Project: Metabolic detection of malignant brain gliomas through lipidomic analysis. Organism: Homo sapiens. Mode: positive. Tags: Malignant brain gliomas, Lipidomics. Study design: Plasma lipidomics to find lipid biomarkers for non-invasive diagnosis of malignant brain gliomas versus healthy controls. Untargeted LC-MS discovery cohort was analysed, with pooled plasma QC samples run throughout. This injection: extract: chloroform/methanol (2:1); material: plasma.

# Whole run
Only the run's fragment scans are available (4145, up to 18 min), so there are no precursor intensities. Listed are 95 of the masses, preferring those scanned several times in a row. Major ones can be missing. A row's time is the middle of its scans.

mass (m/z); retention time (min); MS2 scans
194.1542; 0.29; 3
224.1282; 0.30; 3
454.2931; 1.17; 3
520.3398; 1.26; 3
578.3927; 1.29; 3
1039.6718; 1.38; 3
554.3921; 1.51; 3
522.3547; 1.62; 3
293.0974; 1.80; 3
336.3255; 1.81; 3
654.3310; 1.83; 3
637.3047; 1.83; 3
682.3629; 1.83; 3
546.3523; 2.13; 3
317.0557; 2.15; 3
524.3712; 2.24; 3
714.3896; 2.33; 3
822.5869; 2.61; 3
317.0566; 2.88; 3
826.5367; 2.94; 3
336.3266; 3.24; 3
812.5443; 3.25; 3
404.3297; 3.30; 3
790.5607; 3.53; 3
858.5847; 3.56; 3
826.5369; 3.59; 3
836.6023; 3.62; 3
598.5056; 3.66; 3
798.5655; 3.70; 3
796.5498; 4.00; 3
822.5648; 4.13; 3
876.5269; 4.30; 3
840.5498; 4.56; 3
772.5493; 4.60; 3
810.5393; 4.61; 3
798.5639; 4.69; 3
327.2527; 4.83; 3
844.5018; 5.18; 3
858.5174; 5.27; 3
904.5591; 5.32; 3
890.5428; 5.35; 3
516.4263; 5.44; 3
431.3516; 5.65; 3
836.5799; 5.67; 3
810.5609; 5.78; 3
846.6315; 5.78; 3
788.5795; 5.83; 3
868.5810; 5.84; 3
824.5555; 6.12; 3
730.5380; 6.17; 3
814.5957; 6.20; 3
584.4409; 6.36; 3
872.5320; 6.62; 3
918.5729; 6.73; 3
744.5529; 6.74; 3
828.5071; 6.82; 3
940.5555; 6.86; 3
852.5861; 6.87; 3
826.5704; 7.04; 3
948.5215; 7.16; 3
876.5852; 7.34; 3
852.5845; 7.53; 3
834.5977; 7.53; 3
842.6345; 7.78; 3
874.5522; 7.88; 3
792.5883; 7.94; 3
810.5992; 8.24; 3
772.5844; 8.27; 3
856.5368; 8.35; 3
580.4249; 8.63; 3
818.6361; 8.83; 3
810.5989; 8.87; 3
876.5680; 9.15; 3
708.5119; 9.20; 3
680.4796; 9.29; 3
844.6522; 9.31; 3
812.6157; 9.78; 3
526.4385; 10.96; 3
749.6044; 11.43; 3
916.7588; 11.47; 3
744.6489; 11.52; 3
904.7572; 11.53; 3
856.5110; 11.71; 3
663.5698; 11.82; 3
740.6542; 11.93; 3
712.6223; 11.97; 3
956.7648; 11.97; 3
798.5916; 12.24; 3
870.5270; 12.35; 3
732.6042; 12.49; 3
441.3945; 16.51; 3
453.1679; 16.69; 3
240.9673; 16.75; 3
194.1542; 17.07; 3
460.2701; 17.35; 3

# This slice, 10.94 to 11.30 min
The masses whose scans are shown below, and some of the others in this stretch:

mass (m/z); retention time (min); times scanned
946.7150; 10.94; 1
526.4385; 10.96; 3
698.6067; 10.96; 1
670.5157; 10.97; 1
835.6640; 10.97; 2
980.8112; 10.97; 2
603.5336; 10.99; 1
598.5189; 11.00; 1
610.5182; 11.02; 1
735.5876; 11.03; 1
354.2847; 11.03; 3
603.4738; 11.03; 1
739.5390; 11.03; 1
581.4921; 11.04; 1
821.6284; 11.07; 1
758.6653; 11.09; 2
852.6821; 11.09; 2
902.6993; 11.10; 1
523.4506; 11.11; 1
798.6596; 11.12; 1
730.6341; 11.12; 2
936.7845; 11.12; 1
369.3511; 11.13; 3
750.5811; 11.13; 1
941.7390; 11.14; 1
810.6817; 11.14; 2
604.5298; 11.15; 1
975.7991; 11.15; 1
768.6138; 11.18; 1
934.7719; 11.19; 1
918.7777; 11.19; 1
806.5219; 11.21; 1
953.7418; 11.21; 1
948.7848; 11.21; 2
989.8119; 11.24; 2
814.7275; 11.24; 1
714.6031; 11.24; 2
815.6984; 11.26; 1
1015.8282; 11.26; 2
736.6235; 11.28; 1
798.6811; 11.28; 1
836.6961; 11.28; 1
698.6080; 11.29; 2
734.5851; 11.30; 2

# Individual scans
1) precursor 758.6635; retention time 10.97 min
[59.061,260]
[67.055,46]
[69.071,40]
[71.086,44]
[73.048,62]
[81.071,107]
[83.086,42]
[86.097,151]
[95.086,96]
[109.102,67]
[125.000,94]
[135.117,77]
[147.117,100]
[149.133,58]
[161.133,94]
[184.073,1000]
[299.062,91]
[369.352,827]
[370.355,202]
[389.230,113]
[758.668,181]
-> Low-mass fragments fit 161.133 C12H17+, 149.133 C11H17+, 147.117 C11H15+, 135.117 C10H15+, 109.102 C8H13+, 95.086 C7H11+, 86.097 C5H12N+, 81.071 C6H9+, 59.061 C2H7N2+.

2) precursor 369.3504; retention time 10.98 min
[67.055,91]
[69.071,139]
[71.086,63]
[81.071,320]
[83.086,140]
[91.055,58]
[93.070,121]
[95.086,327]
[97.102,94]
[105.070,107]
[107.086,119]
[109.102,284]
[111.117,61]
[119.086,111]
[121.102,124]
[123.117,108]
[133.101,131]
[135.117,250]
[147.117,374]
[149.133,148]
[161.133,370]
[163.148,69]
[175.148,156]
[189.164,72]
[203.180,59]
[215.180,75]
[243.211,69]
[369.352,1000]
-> The ion is C27H45+. (p = 1.00).
Annotated peaks: 67.055 C5H7+; 69.071 C5H9+; 71.086 C5H11+; 81.071 C6H9+; 83.086 C6H11+; 91.055 C7H7+; 93.070 C7H9+; 95.086 C7H11+; 97.102 C7H13+; 105.070 C8H9+; 107.086 C8H11+; 109.102 C8H13+; 111.117 C8H15+; 119.086 C9H11+; 121.102 C9H13+; 123.117 C9H15+; 133.101 C10H13+; 135.117 C10H15+; 147.117 C11H15+; 149.133 C11H17+; 161.133 C12H17+; 163.148 C12H19+; 175.148 C13H19+ (loss of C14H26); 189.164 C14H21+ (loss of C13H24); 203.180 C15H23+ (loss of C12H22); 215.180 C16H23+ (loss of C11H22); 243.211 C18H27+ (loss of C9H18); 369.352 C27H45+ precursor

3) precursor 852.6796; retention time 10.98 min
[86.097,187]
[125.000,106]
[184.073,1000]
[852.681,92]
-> Lipid: PC O-42:4 (C50H94NO7P, [M+H]+). Sum composition; the individual chains are not resolved.
Annotated peaks: 86.097 C5H12N+; 125.000 C2H6O4P+; 852.681 C50H95NO7P+ precursor

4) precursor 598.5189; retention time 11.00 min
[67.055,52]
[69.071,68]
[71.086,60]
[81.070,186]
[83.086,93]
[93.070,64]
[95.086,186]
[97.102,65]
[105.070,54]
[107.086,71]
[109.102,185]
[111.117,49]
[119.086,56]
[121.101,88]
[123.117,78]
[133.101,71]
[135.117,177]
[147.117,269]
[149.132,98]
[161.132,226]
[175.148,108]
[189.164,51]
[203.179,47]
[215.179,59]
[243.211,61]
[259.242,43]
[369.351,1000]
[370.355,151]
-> Tentatively the lipid CE 12:2;O (C39H64O3, [M+NH4]+). (p = 0.53).
Annotated peaks: 67.055 C5H7+; 69.071 C5H9+; 71.086 C5H11+; 81.070 C6H9+; 83.086 C6H11+; 93.070 C7H9+; 95.086 C7H11+; 97.102 C7H13+; 105.070 C8H9+; 107.086 C8H11+; 109.102 C8H13+; 111.117 C8H15+; 119.086 C9H11+; 121.101 C9H13+; 123.117 C9H15+; 133.101 C10H13+; 135.117 C10H15+; 147.117 C11H15+; 149.132 C11H17+; 161.132 C12H17+; 175.148 C13H19+; 189.164 C14H21+; 203.179 C15H23+; 215.179 C16H23+; 243.211 C18H27+; 259.242 C19H31+; 369.351 C27H45+

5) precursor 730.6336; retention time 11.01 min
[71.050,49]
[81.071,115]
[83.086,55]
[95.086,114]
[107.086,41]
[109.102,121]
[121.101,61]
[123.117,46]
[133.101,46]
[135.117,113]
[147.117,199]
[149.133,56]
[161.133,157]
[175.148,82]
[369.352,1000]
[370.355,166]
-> C46H84NO5+; most likely C46H80O5 as [M+NH4]+. No structure assigned. A better scan would help confirm this. (p = 0.84).
Annotated peaks: 71.050 C4H7O+; 81.071 C6H9+; 83.086 C6H11+; 95.086 C7H11+; 107.086 C8H11+; 109.102 C8H13+; 121.101 C9H13+; 123.117 C9H15+; 133.101 C10H13+; 135.117 C10H15+; 147.117 C11H15+; 149.133 C11H17+; 161.133 C12H17+; 175.148 C13H19+; 369.352 C27H45+

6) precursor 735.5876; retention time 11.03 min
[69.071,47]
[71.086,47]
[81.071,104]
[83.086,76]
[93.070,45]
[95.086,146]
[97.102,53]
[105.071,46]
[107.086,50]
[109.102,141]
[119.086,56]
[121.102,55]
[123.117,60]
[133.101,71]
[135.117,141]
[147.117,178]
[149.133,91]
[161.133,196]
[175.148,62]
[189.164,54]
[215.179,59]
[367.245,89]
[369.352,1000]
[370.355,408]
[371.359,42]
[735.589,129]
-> C46H80NaO5+; most likely C46H80O5 as [M+Na]+. No structure assigned. This ion alone may not settle the call. (p = 0.76).
Annotated peaks: 69.071 C5H9+; 71.086 C5H11+; 81.071 C6H9+; 83.086 C6H11+; 93.070 C7H9+; 95.086 C7H11+; 97.102 C7H13+; 105.071 C8H9+; 107.086 C8H11+; 109.102 C8H13+; 119.086 C9H11+; 121.102 C9H13+; 123.117 C9H15+; 133.101 C10H13+; 135.117 C10H15+; 147.117 C11H15+; 149.133 C11H17+; 161.133 C12H17+; 175.148 C13H19+; 189.164 C14H21+; 735.589 C46H80NaO5+ precursor

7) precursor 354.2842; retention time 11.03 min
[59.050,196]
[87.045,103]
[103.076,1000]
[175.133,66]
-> C17H40NO6+; most likely C17H36O6 as [M+NH4]+. No structure assigned. (p = 0.95).
Annotated peaks: 59.050 C3H7O+; 87.045 C4H7O2+; 103.076 C5H11O2+; 175.133 C9H19O3+
Ranked candidates for C17H36O6 [M+NH4]+: CCCCOCCOCCOCOCCOCCOCCCC, p=42%; none of these, p=58%

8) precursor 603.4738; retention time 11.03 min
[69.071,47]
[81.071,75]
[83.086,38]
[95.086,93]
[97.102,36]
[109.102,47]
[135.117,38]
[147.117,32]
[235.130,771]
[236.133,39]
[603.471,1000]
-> Comes out with scan 4, and together they fit one molecule, C39H64O3, as [M+NH4]+ there and [M+Na]+ here. Without that clue: Low-mass fragments fit 109.102 C8H13+, 95.086 C7H11+, 81.071 C6H9+, 69.071 C5H9+. Candidate ion formulas, none certain: C36H63N2O5+, score 0.22.

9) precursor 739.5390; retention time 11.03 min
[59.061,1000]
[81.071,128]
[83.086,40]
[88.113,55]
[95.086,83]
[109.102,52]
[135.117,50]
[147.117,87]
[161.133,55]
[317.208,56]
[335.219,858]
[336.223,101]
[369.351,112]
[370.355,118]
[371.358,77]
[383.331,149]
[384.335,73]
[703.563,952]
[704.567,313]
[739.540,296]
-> Precursor loses HCl to 703.563. Low-mass fragments fit 161.133 C12H17+, 147.117 C11H15+, 135.117 C10H15+, 109.102 C8H13+, 95.086 C7H11+, 88.113 C5H14N+, 81.071 C6H9+, 59.061 C2H7N2+.

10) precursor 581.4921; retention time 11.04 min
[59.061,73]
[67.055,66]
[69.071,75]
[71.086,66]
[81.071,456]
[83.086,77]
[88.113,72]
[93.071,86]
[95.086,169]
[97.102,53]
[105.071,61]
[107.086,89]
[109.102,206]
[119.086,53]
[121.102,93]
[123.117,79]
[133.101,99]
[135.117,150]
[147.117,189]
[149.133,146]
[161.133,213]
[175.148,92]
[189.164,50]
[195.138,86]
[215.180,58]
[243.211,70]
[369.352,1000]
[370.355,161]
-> Appears at about the same time as scan 4, and the two masses fit one molecule, C39H64O3, as [M+NH4]+ there and [M+H]+ here. The ion is then C39H65O3+.
Annotated peaks: 67.055 C5H7+; 69.071 C5H9+; 71.086 C5H11+; 81.071 C6H9+; 83.086 C6H11+; 93.071 C7H9+; 95.086 C7H11+; 97.102 C7H13+; 105.071 C8H9+; 107.086 C8H11+; 109.102 C8H13+; 119.086 C9H11+; 121.102 C9H13+; 123.117 C9H15+; 133.101 C10H13+; 135.117 C10H15+; 147.117 C11H15+; 149.133 C11H17+; 161.133 C12H17+; 175.148 C13H19+; 189.164 C14H21+; 195.138 C12H19O2+; 215.180 C16H23+; 243.211 C18H27+; 369.352 C27H45+

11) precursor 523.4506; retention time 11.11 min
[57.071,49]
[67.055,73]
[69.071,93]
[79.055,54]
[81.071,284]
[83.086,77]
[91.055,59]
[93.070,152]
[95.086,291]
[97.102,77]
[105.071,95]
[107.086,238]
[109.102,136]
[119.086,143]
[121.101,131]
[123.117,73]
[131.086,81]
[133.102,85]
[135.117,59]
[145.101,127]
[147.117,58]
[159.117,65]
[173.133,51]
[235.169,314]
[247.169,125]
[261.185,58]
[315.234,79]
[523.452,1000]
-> Ion formula probably C36H59O2+. This ion alone may not settle the call. (p = 0.77).
Annotated peaks: 57.071 C4H9+; 67.055 C5H7+; 69.071 C5H9+; 79.055 C6H7+; 81.071 C6H9+; 83.086 C6H11+; 91.055 C7H7+; 93.070 C7H9+; 95.086 C7H11+; 97.102 C7H13+; 105.071 C8H9+; 107.086 C8H11+; 109.102 C8H13+; 119.086 C9H11+; 121.101 C9H13+; 123.117 C9H15+; 131.086 C10H11+; 133.102 C10H13+; 135.117 C10H15+; 145.101 C11H13+; 147.117 C11H15+; 159.117 C12H15+; 173.133 C13H17+; 235.169 C15H23O2+; 247.169 C16H23O2+; 261.185 C17H25O2+; 315.234 C21H31O2+; 523.452 C36H59O2+ precursor

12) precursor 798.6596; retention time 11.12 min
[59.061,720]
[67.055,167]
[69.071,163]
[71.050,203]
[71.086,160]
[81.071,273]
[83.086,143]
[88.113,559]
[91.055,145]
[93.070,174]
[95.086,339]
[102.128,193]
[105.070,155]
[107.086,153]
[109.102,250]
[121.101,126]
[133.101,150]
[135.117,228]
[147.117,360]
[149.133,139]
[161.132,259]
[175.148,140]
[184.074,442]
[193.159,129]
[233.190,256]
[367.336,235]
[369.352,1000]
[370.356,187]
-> Low-mass fragments fit 161.132 C12H17+, 149.133 C11H17+, 147.117 C11H15+, 135.117 C10H15+, 133.101 C10H13+, 121.101 C9H13+, 109.102 C8H13+, 107.086 C8H11+, 105.070 C8H9+, 102.128 C6H16N+, 95.086 C7H11+, 93.070 C7H9+, 91.055 C7H7+, 88.113 C5H14N+, 83.086 C6H11+, 81.071 C6H9+, 71.086 C5H11+, 71.050 C4H7O+, 69.071 C5H9+, 67.055 C5H7+, 59.061 C2H7N2+.

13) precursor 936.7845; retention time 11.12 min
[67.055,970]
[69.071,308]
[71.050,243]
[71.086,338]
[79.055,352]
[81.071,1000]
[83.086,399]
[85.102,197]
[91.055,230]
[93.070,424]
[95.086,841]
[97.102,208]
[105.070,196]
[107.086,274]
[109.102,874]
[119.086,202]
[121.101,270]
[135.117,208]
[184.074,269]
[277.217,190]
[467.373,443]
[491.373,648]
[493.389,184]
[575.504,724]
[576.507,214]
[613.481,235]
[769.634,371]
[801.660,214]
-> Low-mass fragments fit 135.117 C10H15+, 121.101 C9H13+, 119.086 C9H11+, 109.102 C8H13+, 107.086 C8H11+, 105.070 C8H9+, 97.102 C7H13+, 95.086 C7H11+, 93.070 C7H9+, 91.055 C7H7+, 85.102 C6H13+, 83.086 C6H11+, 81.071 C6H9+, 79.055 C6H7+, 71.086 C5H11+, 71.050 C4H7O+, 69.071 C5H9+, 67.055 C5H7+.

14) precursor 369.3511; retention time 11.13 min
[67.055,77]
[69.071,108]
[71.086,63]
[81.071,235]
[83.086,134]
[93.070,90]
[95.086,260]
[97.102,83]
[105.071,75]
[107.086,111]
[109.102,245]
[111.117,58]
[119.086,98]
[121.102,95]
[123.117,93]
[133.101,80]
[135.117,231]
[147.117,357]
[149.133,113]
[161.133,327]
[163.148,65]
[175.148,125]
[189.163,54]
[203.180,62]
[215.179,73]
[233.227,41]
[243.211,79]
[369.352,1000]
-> The ion is C27H45+. (p = 1.00). Class: Steroids and steroid derivatives.
Annotated peaks: 67.055 C5H7+; 69.071 C5H9+; 71.086 C5H11+; 81.071 C6H9+; 83.086 C6H11+; 93.070 C7H9+; 95.086 C7H11+; 97.102 C7H13+; 105.071 C8H9+; 107.086 C8H11+; 109.102 C8H13+; 111.117 C8H15+; 119.086 C9H11+; 121.102 C9H13+; 123.117 C9H15+; 133.101 C10H13+; 135.117 C10H15+; 147.117 C11H15+; 149.133 C11H17+; 161.133 C12H17+; 163.148 C12H19+; 175.148 C13H19+ (loss of C14H26); 203.180 C15H23+ (loss of C12H22); 215.179 C16H23+ (loss of C11H22); 233.227 C17H29+ (loss of C10H16); 243.211 C18H27+ (loss of C9H18); 369.352 C27H45+ precursor

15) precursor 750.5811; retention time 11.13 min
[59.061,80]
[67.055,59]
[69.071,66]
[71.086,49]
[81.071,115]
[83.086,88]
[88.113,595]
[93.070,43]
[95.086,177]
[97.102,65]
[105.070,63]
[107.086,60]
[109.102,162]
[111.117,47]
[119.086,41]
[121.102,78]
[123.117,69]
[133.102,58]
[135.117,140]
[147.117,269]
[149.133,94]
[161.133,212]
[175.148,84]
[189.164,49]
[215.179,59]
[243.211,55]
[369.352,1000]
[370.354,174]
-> Low-mass fragments fit 161.133 C12H17+, 149.133 C11H17+, 147.117 C11H15+, 135.117 C10H15+, 133.102 C10H13+, 123.117 C9H15+, 121.102 C9H13+, 109.102 C8H13+, 107.086 C8H11+, 105.070 C8H9+, 97.102 C7H13+, 95.086 C7H11+, 88.113 C5H14N+, 83.086 C6H11+, 81.071 C6H9+, 69.071 C5H9+, 67.055 C5H7+, 59.061 C2H7N2+. Candidate ion formulas, none certain: C51H76NO3+, score 0.23.

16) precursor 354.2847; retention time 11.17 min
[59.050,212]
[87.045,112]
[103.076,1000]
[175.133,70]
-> C17H40NO6+; most likely C17H36O6 as [M+NH4]+. No structure assigned. (p = 0.95).
Annotated peaks: 59.050 C3H7O+; 87.045 C4H7O2+; 103.076 C5H11O2+; 175.133 C9H19O3+
Ranked candidates for C17H36O6 [M+NH4]+: CCCCOCCOCCOCOCCOCCOCCCC, p=42%; none of these, p=58%

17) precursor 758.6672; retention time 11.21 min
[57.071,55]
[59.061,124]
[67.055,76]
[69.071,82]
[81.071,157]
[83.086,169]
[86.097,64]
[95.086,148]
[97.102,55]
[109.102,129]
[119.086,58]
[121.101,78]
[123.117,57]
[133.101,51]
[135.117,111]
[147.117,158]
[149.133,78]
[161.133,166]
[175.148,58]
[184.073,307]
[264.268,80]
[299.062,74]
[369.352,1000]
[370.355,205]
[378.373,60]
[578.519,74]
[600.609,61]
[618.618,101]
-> Low-mass fragments fit 161.133 C12H17+, 149.133 C11H17+, 147.117 C11H15+, 135.117 C10H15+, 133.101 C10H13+, 123.117 C9H15+, 121.101 C9H13+, 119.086 C9H11+, 109.102 C8H13+, 97.102 C7H13+, 95.086 C7H11+, 86.097 C5H12N+, 83.086 C6H11+, 81.071 C6H9+, 69.071 C5H9+, 67.055 C5H7+, 59.061 C2H7N2+, 57.071 C4H9+.

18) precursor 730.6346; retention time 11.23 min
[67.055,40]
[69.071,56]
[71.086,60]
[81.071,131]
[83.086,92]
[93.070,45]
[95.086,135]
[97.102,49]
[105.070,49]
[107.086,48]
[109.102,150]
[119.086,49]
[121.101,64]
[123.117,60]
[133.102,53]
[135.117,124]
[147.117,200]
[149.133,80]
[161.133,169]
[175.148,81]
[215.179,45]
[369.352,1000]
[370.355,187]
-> Candidate ion formulas, none certain: C46H84NO5+, score 0.75. Top candidate: [M+NH4]+ of C46H80O5. Assuming C46H84NO5+: fragments: 369.352 C27H45+, 215.179 C16H23+, 175.148 C13H19+, 161.133 C12H17+, 149.133 C11H17+, 147.117 C11H15+, 135.117 C10H15+, 133.102 C10H13+, 123.117 C9H15+, 121.101 C9H13+, 119.086 C9H11+, 109.102 C8H13+, 107.086 C8H11+, 105.070 C8H9+, 97.102 C7H13+, 95.086 C7H11+, 93.070 C7H9+, 83.086 C6H11+, 81.071 C6H9+, 71.086 C5H11+, 69.071 C5H9+, 67.055 C5H7+.

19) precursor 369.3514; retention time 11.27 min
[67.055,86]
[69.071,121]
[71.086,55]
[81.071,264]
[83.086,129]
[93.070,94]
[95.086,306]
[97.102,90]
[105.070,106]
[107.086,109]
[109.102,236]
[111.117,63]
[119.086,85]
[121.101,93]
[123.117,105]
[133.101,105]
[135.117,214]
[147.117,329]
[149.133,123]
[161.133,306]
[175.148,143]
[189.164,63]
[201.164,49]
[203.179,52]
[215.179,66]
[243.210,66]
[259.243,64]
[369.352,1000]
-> The ion is C27H45+. (p = 1.00).
Annotated peaks: 67.055 C5H7+; 69.071 C5H9+; 71.086 C5H11+; 81.071 C6H9+; 83.086 C6H11+; 93.070 C7H9+; 95.086 C7H11+; 97.102 C7H13+; 105.070 C8H9+; 107.086 C8H11+; 109.102 C8H13+; 111.117 C8H15+; 119.086 C9H11+; 121.101 C9H13+; 123.117 C9H15+; 133.101 C10H13+; 135.117 C10H15+; 147.117 C11H15+; 149.133 C11H17+; 161.133 C12H17+; 175.148 C13H19+ (loss of C14H26); 189.164 C14H21+ (loss of C13H24); 201.164 C15H21+ (loss of C12H24); 203.179 C15H23+ (loss of C12H22); 215.179 C16H23+ (loss of C11H22); 243.210 C18H27+ (loss of C9H18); 259.243 C19H31+ (loss of C8H14); 369.352 C27H45+ precursor

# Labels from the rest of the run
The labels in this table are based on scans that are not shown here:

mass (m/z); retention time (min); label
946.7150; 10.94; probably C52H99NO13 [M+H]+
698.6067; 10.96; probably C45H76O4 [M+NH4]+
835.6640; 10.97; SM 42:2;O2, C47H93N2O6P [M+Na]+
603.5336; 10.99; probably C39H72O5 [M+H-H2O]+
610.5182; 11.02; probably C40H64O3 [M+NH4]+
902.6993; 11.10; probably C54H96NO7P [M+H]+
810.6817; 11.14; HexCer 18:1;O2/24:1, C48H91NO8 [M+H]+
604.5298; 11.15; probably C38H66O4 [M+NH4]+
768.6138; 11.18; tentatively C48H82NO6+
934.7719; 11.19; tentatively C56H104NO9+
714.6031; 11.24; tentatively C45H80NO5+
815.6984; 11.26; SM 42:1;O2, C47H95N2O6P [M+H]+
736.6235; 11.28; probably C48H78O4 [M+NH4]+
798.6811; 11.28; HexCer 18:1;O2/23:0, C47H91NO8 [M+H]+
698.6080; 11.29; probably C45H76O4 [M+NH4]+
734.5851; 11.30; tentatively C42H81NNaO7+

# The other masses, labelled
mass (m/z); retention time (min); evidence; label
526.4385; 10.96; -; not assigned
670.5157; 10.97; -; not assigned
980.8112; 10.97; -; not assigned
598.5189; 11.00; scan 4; tentatively CE 12:2;O, C39H64O3 [M+NH4]+
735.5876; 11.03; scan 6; probably C46H80O5 [M+Na]+
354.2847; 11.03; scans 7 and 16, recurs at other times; probably C17H36O6 [M+NH4]+ (perhaps background, or a peak's tail)
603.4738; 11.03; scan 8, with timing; probably [M+Na]+ of the molecule that gives 598.5189 (tentatively CE 12:2;O)
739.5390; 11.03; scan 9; not assigned
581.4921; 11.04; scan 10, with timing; probably [M+H]+ of the molecule that gives 598.5189 (tentatively CE 12:2;O)
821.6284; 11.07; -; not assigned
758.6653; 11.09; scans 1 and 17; not assigned
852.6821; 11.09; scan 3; PC O-42:4, C50H94NO7P [M+H]+
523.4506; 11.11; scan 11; tentatively C36H59O2+
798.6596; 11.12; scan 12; not assigned
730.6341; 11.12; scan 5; probably C46H80O5 [M+NH4]+
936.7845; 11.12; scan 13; not assigned
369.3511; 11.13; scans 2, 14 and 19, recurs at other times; C27H45+ (perhaps background, or a peak's tail)
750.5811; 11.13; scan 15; not assigned
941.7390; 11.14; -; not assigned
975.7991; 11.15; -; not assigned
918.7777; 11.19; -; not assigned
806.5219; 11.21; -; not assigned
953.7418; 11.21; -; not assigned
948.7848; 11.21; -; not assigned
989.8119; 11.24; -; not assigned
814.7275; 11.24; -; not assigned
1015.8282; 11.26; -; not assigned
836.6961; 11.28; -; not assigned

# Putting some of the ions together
- At 11.00 min, 3 masses probably come from one molecule, tentatively CE 12:2;O (C39H64O3): 598.5189 [M+NH4]+, 581.4921 [M+H]+ and 603.4738 [M+Na]+.